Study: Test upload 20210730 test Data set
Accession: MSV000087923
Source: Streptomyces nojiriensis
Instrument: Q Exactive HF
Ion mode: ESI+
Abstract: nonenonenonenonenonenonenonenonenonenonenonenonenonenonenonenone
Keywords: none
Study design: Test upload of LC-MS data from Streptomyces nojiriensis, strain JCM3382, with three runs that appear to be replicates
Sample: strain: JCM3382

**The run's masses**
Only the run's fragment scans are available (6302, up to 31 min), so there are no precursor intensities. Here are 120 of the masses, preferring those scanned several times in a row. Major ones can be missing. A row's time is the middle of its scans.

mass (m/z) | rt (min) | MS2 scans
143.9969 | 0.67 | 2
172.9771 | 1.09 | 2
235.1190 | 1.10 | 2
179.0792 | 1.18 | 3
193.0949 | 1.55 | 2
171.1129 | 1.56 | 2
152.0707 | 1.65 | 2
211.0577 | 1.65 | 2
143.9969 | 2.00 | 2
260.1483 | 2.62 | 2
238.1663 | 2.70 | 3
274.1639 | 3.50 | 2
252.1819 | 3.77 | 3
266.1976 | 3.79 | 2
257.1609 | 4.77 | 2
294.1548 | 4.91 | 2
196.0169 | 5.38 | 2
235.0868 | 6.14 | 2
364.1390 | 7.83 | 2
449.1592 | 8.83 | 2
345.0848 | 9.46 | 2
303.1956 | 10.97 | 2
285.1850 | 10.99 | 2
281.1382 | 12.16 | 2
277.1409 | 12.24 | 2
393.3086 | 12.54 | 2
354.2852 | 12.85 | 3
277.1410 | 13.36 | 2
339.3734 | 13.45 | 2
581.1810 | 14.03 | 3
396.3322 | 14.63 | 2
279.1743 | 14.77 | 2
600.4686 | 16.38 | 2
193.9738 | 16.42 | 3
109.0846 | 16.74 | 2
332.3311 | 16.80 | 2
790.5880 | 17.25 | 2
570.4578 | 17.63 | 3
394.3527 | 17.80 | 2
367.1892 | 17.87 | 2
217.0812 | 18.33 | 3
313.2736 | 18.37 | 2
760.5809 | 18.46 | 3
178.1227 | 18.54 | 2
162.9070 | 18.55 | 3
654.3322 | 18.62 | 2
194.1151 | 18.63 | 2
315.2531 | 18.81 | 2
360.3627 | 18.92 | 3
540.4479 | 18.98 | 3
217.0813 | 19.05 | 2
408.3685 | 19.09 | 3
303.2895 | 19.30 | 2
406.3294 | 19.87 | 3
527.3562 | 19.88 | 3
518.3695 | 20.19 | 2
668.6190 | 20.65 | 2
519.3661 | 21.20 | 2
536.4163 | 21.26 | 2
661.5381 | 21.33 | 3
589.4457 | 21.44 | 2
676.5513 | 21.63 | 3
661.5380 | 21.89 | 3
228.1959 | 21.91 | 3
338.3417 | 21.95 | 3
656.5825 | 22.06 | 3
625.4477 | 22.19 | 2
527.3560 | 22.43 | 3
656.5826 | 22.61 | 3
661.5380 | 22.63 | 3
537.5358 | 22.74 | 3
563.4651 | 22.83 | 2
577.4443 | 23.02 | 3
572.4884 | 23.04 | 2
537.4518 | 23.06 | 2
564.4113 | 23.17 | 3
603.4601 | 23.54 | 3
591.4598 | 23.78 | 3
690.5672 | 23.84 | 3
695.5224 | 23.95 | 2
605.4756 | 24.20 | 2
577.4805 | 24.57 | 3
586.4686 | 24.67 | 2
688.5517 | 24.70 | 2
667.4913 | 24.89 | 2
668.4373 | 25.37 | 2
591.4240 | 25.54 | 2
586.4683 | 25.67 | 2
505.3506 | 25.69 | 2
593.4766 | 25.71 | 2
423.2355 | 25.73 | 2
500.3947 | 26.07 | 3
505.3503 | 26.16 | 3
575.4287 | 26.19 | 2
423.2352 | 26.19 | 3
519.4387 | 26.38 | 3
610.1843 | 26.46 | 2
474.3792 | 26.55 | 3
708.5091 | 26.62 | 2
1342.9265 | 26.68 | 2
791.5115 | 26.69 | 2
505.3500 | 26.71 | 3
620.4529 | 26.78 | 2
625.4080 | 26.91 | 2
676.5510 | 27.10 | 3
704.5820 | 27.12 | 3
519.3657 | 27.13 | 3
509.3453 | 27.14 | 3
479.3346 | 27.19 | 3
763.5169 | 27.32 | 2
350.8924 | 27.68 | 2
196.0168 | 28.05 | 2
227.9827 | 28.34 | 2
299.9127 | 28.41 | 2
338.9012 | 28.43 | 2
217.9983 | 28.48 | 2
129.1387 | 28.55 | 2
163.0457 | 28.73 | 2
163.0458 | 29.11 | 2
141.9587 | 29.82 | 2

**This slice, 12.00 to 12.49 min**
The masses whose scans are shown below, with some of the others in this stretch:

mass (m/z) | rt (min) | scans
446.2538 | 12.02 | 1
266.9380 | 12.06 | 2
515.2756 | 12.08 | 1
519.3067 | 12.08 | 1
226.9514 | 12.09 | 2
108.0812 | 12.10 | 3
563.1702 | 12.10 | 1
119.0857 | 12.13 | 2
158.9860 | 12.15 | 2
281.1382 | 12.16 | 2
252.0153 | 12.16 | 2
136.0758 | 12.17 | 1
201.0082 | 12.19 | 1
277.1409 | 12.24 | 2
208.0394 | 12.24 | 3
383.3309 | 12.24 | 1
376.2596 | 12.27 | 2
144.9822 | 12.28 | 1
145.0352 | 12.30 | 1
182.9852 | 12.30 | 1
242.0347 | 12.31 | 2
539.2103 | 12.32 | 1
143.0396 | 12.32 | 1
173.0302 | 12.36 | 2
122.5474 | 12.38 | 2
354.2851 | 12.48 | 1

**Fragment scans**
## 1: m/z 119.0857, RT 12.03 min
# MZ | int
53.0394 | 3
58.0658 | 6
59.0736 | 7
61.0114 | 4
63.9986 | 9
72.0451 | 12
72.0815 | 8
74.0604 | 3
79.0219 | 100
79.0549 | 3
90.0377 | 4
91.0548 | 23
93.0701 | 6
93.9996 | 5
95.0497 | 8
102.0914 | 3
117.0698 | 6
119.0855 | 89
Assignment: Ion formula probably C9H11+.

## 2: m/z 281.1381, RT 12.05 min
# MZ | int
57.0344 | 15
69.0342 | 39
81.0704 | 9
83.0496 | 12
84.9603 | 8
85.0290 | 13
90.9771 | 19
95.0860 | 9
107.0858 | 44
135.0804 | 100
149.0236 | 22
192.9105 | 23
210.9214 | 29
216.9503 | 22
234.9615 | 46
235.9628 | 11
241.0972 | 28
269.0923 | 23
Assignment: Ion formula probably C15H21O5+.
Annotated peaks:
57.0344 C3H5O+
69.0342 C4H5O+
81.0704 C6H9+
83.0496 C5H7O+ (C10H14O4 lost)
85.0290 C4H5O2+ (C11H16O3 lost)
95.0860 C7H11+ (C8H10O5 lost)
107.0858 C8H11+ (C7H10O5 lost)
135.0804 C9H11O+ (C6H10O4 lost)
149.0236 C8H5O3+ (C7H16O2 lost)

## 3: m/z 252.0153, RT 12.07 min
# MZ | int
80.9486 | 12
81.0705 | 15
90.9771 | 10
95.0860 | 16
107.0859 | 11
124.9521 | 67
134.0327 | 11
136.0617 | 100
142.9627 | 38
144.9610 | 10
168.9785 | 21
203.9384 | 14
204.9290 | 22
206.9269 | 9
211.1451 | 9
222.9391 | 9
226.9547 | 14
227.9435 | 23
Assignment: Unknown.

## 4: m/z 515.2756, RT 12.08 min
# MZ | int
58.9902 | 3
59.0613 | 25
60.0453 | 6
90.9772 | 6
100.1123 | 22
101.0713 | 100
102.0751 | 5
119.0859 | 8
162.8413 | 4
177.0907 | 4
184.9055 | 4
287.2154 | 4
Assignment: Ranked ion formulas (unconfirmed): C28H39N2O7+, score 0.20. Low-mass fragments fit 119.0859 C9H11+, 101.0713 C4H9N2O+, 100.1123 C6H14N+.

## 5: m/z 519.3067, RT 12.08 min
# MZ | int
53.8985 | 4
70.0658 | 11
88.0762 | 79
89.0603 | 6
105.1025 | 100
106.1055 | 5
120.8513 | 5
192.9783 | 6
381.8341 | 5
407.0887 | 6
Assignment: Ranked ion formulas (unconfirmed): C28H43N2O7+, score 0.44. Low-mass fragments fit 105.1025 C4H13N2O+, 89.0603 C4H9O2+, 88.0762 C4H10NO+.

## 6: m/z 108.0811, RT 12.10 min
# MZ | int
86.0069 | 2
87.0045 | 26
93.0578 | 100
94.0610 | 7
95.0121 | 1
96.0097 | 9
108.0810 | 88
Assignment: [M+H]+ of C7H9N; best candidate, uncertain: N-Methylaniline, CNc1ccccc1. Likely class: Organonitrogen compounds.
Annotated peaks:
93.0578 C6H7N+•
108.0810 precursor
Candidates for C7H9N [M+H]+, with the chance of each:
0.58 N-Methylaniline, CNc1ccccc1
0.42 not listed

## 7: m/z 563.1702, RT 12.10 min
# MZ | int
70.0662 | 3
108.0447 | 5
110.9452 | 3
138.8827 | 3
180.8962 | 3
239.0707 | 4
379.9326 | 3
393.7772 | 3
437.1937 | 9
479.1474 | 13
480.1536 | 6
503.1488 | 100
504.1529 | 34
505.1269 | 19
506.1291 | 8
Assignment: Ion formula probably C34H27O8+.
Annotated peaks:
239.0707 C15H11O3+
503.1488 C32H23O6+ (C2H4O2 lost)

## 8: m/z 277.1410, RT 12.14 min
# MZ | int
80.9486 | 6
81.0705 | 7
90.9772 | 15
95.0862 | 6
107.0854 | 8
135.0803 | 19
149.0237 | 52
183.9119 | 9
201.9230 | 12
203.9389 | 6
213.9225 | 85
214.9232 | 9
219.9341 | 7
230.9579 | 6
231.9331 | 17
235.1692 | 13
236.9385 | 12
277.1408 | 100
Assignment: Low-mass fragments fit 135.0803 C9H11O+, 107.0854 C8H11+, 95.0862 C7H11+, 81.0705 C6H9+.

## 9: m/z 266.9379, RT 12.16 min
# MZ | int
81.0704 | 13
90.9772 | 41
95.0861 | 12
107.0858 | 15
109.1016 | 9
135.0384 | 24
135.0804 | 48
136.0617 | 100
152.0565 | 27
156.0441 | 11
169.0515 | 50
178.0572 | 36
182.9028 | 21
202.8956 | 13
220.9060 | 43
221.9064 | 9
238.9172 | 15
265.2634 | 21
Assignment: Unknown.

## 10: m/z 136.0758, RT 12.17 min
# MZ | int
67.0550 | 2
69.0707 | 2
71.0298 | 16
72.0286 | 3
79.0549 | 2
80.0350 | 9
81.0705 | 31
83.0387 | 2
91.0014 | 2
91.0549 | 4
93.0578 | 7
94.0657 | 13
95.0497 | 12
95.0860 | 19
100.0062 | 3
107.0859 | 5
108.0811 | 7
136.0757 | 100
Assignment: Composition C8H10NO+; not identified further.
Annotated peaks:
67.0550 C5H7+ (C3H3NO lost)
69.0707 C5H9+ (C3HNO lost)
79.0549 C6H7+ (C2H3NO lost)
81.0705 C6H9+ (C2HNO lost)
91.0549 C7H7+ (CH3NO lost)
93.0578 C6H7N+•
94.0657 C6H8N+ (C2H2O lost)
95.0497 C6H7O+ (C2H3N lost)
108.0811 C7H10N+ (CO lost)
136.0757 precursor

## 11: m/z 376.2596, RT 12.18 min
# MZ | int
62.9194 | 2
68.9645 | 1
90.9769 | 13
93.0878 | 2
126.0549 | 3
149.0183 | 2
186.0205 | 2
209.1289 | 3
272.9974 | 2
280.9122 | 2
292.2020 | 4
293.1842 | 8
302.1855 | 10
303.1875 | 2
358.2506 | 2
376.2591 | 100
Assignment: Ion formula probably C21H34N3O3+. This spectrum alone may not be enough to confirm it.

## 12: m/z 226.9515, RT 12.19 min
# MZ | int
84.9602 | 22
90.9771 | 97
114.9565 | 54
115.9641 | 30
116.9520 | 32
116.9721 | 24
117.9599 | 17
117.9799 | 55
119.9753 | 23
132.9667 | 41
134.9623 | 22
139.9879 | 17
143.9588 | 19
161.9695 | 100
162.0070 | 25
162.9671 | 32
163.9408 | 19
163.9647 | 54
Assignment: Likely salt cluster ion.

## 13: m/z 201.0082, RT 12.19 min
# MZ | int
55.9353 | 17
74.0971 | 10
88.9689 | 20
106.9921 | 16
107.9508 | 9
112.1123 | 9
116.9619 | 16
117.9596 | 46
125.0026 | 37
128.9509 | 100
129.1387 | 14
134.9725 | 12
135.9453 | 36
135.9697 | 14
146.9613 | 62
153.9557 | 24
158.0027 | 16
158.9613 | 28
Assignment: Likely inorganic or metal-containing ion.

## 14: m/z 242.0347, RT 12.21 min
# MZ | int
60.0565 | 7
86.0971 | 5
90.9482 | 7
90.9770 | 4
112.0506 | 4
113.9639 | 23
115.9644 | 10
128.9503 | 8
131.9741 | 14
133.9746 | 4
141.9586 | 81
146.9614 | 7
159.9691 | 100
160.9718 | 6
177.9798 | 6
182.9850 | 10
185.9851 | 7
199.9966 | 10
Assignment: Likely inorganic or metal-containing ion.

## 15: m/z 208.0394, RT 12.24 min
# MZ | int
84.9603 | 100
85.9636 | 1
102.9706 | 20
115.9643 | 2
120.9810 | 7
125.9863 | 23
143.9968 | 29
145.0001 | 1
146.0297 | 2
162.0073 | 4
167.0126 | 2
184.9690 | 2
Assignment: Likely calcium adduct ion: CaC7H10N3O2+.

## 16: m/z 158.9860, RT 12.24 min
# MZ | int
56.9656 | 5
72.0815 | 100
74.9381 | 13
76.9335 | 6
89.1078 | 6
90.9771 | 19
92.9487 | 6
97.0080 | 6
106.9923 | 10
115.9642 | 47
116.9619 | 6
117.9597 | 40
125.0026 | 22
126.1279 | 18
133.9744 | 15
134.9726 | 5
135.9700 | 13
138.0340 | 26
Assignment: Unassigned.

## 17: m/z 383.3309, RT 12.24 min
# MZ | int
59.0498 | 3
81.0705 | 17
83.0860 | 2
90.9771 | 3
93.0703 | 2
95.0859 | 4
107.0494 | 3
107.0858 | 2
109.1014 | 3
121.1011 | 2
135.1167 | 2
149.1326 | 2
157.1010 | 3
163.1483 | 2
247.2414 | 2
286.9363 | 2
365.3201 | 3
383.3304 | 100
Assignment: Likely formula C27H42O ([M+H]+, ion C27H43O+). Likely class: Steroids and steroid derivatives.
Annotated peaks:
59.0498 C3H7O+
81.0705 C6H9+
83.0860 C6H11+
93.0703 C7H9+
95.0859 C7H11+
107.0494 C7H7O+
107.0858 C8H11+
109.1014 C8H13+
121.1011 C9H13+
135.1167 C10H15+
149.1326 C11H17+
157.1010 C12H13+
163.1483 C12H19+
365.3201 C27H41+ (H2O lost)
383.3304 precursor
Candidates for C27H42O [M+H]+, with the chance of each:
0.12 CC(C)CCCC(C)C1CCC2C3CC=C4CC(O)C=CC4(C)C3=CCC12C
0.11 3,5-cholestadien-7-one, CC(C)CCCC(C)C1CCC2C3C(=O)C=C4C=CCCC4(C)C3CCC12C
0.77 not listed

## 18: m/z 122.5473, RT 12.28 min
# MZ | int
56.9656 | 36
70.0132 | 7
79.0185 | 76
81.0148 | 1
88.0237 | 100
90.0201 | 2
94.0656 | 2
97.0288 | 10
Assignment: Unassigned.

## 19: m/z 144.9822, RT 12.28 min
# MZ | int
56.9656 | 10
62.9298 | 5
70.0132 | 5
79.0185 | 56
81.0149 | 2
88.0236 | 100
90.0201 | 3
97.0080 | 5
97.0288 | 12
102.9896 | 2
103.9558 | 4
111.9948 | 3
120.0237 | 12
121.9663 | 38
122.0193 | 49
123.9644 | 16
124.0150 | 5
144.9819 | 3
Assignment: Unassigned.

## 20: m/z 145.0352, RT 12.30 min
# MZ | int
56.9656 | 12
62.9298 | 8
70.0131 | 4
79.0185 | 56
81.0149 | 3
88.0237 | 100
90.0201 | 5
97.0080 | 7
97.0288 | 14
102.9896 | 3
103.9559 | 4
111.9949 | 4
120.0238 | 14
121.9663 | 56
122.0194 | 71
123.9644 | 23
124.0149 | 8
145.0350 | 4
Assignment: No annotation.

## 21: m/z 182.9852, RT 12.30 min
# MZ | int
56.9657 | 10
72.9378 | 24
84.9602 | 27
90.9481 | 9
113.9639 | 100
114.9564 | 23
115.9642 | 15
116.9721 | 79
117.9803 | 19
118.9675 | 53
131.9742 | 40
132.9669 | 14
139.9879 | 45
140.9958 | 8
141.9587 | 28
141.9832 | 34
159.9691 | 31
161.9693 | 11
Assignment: Likely inorganic or metal-containing ion.

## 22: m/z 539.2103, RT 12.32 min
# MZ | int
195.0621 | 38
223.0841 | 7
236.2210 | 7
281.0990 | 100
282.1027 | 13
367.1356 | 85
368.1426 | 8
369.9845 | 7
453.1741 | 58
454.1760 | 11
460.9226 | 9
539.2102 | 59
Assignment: Composition C24H36NaO12+; not identified further.

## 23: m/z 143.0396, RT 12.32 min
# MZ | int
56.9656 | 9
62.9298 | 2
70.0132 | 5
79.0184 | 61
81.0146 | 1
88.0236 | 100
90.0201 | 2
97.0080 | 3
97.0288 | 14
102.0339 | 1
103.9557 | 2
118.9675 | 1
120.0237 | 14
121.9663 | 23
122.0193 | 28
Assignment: No confident match or formula.

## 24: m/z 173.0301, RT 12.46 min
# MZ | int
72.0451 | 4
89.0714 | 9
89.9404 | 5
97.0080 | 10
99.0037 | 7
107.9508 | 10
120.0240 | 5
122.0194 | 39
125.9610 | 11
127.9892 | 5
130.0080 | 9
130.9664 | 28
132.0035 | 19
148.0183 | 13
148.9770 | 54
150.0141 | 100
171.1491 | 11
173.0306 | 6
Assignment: Unassigned.

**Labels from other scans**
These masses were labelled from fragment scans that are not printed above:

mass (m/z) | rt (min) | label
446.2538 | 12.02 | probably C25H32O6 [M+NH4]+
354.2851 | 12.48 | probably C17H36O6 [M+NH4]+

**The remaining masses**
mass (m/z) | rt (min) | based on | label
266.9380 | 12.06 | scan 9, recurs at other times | no label (perhaps background, or a peak's tail)
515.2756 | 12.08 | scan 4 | no label
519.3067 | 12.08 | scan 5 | no label
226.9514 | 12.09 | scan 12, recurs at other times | probably a salt cluster ion (perhaps background, or a peak's tail)
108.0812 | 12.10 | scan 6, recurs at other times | tentatively N-Methylaniline, C7H9N [M+H]+ (perhaps background, or a peak's tail)
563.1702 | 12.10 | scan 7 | tentatively C34H27O8+
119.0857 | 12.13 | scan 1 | tentatively C9H11+
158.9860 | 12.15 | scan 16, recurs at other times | no label (perhaps background, or a peak's tail)
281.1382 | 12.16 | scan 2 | tentatively C15H21O5+
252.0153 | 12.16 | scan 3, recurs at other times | no label (perhaps background, or a peak's tail)
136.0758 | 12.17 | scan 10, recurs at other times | C8H10NO+ (perhaps background, or a peak's tail)
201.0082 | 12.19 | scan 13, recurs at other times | probably an inorganic or metal-containing ion (perhaps background, or a peak's tail)
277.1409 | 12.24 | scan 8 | no label
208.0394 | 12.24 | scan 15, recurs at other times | probably a calcium adduct ion (perhaps background, or a peak's tail)
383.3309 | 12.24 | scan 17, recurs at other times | probably C27H42O [M+H]+ (perhaps background, or a peak's tail)
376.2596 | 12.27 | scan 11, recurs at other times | tentatively C21H34N3O3+ (perhaps background, or a peak's tail)
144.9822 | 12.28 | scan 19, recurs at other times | no label (perhaps background, or a peak's tail)
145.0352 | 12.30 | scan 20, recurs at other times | no label (perhaps background, or a peak's tail)
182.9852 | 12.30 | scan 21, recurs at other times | probably an inorganic or metal-containing ion (perhaps background, or a peak's tail)
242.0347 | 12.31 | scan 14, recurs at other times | probably an inorganic or metal-containing ion (perhaps background, or a peak's tail)
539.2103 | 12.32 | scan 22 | probably C24H36NaO12+
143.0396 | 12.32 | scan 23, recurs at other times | no label (perhaps background, or a peak's tail)
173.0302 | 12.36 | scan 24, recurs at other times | no label (perhaps background, or a peak's tail)
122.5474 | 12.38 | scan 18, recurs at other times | no label (perhaps background, or a peak's tail)